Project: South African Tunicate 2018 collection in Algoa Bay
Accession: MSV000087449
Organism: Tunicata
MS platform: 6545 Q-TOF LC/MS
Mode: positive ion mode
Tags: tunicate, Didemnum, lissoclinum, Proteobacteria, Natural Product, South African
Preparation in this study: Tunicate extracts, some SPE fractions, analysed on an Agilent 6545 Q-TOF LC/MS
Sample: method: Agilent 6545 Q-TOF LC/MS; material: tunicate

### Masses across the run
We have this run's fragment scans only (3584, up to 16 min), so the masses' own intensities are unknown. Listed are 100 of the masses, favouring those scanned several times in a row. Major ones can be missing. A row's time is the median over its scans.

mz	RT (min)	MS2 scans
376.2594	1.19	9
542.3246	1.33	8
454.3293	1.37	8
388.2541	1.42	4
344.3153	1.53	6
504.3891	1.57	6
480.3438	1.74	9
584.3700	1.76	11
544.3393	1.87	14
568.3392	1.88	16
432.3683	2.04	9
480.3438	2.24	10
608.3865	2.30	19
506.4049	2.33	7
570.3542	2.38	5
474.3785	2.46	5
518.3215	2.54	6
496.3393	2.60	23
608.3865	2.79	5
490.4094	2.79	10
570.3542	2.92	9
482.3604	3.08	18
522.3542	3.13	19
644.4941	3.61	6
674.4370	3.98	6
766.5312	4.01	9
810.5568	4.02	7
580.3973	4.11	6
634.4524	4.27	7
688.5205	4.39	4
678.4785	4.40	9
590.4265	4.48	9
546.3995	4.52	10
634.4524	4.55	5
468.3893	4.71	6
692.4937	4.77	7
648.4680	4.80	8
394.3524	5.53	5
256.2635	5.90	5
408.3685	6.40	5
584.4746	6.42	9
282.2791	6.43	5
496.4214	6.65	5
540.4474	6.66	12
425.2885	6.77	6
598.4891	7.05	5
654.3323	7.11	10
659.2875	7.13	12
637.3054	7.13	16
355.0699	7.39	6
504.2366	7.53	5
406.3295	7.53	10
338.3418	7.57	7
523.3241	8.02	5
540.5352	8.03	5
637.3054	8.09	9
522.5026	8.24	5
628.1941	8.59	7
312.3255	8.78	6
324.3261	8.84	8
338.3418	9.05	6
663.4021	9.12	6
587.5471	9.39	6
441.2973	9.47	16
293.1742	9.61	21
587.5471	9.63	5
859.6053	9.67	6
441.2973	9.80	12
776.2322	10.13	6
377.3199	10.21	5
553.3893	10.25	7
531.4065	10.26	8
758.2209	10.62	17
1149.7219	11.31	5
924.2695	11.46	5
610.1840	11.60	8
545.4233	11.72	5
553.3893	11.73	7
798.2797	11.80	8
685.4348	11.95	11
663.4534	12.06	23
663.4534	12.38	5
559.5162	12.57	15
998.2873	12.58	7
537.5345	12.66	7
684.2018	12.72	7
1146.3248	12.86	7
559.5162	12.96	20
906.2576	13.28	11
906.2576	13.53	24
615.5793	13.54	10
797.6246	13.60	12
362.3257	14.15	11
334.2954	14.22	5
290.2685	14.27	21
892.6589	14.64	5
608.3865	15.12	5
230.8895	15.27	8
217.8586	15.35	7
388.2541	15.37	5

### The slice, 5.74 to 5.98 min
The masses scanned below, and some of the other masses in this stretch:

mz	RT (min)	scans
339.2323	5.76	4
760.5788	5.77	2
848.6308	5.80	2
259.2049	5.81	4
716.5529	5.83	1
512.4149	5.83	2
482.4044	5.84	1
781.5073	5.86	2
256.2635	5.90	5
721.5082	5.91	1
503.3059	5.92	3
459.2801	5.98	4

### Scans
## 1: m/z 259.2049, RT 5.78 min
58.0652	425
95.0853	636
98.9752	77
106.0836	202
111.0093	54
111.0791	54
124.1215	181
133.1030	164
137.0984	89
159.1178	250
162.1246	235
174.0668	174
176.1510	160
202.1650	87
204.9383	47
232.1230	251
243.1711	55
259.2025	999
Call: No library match. Formula: undetermined. Low-mass fragments fit 95.0853 C7H11+, 58.0652 C3H8N+.

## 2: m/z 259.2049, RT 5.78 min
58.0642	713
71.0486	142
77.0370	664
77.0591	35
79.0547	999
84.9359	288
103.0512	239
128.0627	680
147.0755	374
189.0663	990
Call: Tentative composition C18H27O+. A better scan would help confirm this. Much of the strong signal is not assigned to this ion.

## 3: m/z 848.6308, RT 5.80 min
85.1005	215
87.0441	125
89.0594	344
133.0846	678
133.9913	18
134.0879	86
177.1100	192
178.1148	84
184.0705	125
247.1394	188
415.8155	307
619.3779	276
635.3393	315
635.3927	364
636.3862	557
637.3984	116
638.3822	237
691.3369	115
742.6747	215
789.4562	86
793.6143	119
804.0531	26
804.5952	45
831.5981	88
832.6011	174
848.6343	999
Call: Tentative composition C42H90NO15+. A better scan would help confirm this.

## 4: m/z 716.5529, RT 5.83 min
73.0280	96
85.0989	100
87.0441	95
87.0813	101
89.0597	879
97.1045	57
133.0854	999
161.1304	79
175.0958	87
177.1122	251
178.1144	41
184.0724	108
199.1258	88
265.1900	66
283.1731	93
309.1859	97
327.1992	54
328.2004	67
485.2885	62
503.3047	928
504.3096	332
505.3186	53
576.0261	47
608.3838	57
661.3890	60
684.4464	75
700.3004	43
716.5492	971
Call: Assigned ions: 503.3047 C22H47O12+, 309.1859 C21H25O2+, 177.1122 C8H17O4+, 133.0854 C6H13O3+, 89.0597 C4H9O2+, 87.0813 C5H11O+. Likely formula C36H74O12 ([M+NH4]+, ion C36H78NO12+). Likely class: Organooxygen compounds.
Chance of each structure for C36H74O12 [M+NH4]+:
CCCCCCCCCCCCCCOCCOCCOCCOCCOCCOCCOCCOCCOCCOCCOCCO 46%
something else 54%

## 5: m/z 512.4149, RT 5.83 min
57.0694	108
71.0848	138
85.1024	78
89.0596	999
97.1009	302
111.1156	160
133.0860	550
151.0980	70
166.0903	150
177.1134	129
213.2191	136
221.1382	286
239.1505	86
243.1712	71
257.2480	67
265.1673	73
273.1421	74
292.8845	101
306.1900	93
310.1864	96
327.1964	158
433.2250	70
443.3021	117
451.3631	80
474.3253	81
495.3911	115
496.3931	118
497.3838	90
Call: Assigned ions: 133.0860 C6H13O3+, 89.0596 C4H9O2+. Likely formula C26H54O8 ([M+NH4]+, ion C26H58NO8+). Likely class: Organooxygen compounds.
Chance of each structure for C26H54O8 [M+NH4]+:
Dodecylheptaglycol, CCCCCCCCCCCCOCCOCCOCCOCCOCCOCCOCCO 38%
CCCCCCOCCOCCOCCOCCOCCOCCOCCOCCCCCC 4%
something else 58%

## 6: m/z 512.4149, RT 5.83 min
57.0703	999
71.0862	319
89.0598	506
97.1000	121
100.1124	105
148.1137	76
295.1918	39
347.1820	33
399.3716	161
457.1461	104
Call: Assigned product ions: 89.0598 C4H9O2+, 71.0862 C5H11+, 57.0703 C4H9+. Tentatively Dodecylheptaglycol, CCCCCCCCCCCCOCCOCCOCCOCCOCCOCCOCCO or a related isomer (C26H54O8, [M+NH4]+). Likely class: Organooxygen compounds.

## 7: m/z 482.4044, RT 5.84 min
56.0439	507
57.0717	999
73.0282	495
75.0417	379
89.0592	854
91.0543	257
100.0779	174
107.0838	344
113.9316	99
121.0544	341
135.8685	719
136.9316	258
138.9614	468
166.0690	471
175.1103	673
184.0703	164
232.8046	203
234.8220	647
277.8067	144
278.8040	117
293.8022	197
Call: The ion is C25H56NO7+. A better scan would help confirm this. Much of the strong signal is not assigned to this ion.

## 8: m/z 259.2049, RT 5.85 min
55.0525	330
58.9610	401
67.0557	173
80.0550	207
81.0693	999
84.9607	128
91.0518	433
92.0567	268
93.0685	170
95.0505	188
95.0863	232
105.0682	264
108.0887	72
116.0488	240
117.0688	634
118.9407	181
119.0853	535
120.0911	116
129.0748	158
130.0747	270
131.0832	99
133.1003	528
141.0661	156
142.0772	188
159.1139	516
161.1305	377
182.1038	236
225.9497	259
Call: The ion is C18H27O+. Much of the strong signal is not assigned to this ion.

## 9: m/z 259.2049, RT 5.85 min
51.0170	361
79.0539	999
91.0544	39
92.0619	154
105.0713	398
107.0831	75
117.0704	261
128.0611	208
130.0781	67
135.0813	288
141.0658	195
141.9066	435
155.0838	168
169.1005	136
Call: Assigned product ions: 135.0813 C9H11O+, 79.0539 C6H7+. Likely formula C18H26O ([M+H]+, ion C18H27O+).
Chance of each structure for C18H26O [M+H]+:
Xibornol, Cc1cc(O)c(C2CC3CCC2(C)C3(C)C)cc1C 35%
something else 65%

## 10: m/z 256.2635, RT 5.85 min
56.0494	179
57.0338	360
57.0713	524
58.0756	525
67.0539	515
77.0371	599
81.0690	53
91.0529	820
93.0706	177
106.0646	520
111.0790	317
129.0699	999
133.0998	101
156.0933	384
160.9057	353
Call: Peaks explained: 93.0706 C7H9+, 67.0539 C5H7+, 57.0338 C3H5O+, 56.0494 C3H6N+. Likely formula C16H33NO ([M+H]+, ion C16H34NO+).

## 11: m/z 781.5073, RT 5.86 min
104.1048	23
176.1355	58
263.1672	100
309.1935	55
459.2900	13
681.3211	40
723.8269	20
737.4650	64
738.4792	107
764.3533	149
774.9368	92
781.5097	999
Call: Tentative composition C38H78KO13+. Another ion of the same compound would help confirm this.

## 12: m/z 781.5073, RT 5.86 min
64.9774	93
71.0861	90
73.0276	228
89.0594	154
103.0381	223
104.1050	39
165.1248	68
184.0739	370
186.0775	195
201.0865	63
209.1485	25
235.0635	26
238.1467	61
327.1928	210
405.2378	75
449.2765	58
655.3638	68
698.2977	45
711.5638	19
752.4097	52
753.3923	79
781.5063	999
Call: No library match. Formula: undetermined. Low-mass fragments fit 103.0381 C4H7O3+, 89.0594 C4H9O2+, 73.0276 C3H5O2+, 71.0861 C5H11+.

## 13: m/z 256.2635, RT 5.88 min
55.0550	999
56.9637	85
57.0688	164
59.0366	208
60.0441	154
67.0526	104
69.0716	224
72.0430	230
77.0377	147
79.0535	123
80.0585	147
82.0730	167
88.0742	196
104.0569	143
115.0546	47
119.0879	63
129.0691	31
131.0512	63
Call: Peaks explained: 60.0441 C2H6NO+, 55.0550 C4H7+. Likely formula C16H33NO ([M+H]+, ion C16H34NO+).

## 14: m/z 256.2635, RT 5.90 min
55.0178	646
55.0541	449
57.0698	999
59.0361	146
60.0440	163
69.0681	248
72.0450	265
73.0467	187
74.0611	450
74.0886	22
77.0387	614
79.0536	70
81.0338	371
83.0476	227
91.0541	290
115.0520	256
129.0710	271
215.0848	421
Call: Fragments: 72.0450 C3H6NO+, 57.0698 C4H9+, 55.0541 C4H7+, 55.0178 C3H3O+. Likely formula C16H33NO ([M+H]+, ion C16H34NO+).

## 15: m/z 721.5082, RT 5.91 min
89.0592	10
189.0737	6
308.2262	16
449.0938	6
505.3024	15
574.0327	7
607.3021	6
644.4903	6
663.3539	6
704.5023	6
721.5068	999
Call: Elutes with scan 4, and together they fit one molecule, C36H74O12, as [M+NH4]+ there and [M+Na]+ here. So this ion is probably C36H74NaO12+.

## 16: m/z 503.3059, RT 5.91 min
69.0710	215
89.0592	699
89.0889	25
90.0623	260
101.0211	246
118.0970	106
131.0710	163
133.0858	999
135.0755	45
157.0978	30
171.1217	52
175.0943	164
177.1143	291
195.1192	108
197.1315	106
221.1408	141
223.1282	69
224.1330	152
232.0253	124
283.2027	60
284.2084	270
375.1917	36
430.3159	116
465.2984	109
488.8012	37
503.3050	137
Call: Likely undecaethylene glycol, OCCOCCOCCOCCOCCOCCOCCOCCOCCOCCOCCO (C22H46O12, [M+H]+).

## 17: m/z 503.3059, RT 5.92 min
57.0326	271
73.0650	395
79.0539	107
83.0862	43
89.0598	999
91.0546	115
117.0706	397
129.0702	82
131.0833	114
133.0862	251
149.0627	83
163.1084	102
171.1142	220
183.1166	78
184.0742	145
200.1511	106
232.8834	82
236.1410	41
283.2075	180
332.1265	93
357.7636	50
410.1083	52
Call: Likely undecaethylene glycol, OCCOCCOCCOCCOCCOCCOCCOCCOCCOCCOCCO (C22H46O12, [M+H]+). Likely class: Organooxygen compounds.
Chance of each structure for C22H46O12 [M+H]+:
undecaethylene glycol, OCCOCCOCCOCCOCCOCCOCCOCCOCCOCCOCCO 87%
something else 13%

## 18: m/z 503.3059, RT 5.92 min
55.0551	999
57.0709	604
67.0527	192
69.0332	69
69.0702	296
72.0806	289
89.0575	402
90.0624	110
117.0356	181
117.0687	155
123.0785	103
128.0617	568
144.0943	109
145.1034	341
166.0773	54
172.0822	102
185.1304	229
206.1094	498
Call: Tentative composition C22H47O12+. A better scan would help confirm this.

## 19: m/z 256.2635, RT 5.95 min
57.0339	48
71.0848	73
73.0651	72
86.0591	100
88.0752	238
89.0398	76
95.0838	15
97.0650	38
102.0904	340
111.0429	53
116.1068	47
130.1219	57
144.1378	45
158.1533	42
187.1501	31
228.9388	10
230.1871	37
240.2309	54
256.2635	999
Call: Likely formula C16H33NO ([M+H]+, ion C16H34NO+).

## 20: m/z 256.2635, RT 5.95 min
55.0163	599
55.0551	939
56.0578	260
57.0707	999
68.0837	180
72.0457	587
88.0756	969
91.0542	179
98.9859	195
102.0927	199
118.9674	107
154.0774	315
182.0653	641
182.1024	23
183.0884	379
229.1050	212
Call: The ion is C16H34NO+. A better scan would help confirm this.

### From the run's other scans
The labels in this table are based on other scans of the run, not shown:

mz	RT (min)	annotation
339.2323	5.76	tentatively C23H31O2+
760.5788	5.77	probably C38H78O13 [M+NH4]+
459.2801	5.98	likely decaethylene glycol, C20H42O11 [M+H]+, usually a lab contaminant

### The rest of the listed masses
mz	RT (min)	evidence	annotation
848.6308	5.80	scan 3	tentatively C42H90NO15+
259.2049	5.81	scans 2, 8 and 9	probably C18H26O [M+H]+
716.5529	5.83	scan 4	probably C36H74O12 [M+NH4]+
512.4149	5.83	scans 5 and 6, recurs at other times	tentatively Dodecylheptaglycol or an isomer, C26H54O8 [M+NH4]+, usually a lab contaminant (perhaps background, or a peak's tail)
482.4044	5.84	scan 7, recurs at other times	probably C25H56NO7+ (the spectrum may be mixed) (perhaps background, or a peak's tail)
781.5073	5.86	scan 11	tentatively C38H78KO13+
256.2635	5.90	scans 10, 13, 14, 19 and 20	probably C16H33NO [M+H]+
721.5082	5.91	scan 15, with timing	probably [M+Na]+ of the molecule that gives 716.5529 (C36H74O12)
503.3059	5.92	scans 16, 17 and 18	likely undecaethylene glycol, C22H46O12 [M+H]+, usually a lab contaminant

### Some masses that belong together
- At 5.83 min, 2 masses probably come from one molecule, C36H74O12: 716.5529 [M+NH4]+ and 721.5082 [M+Na]+.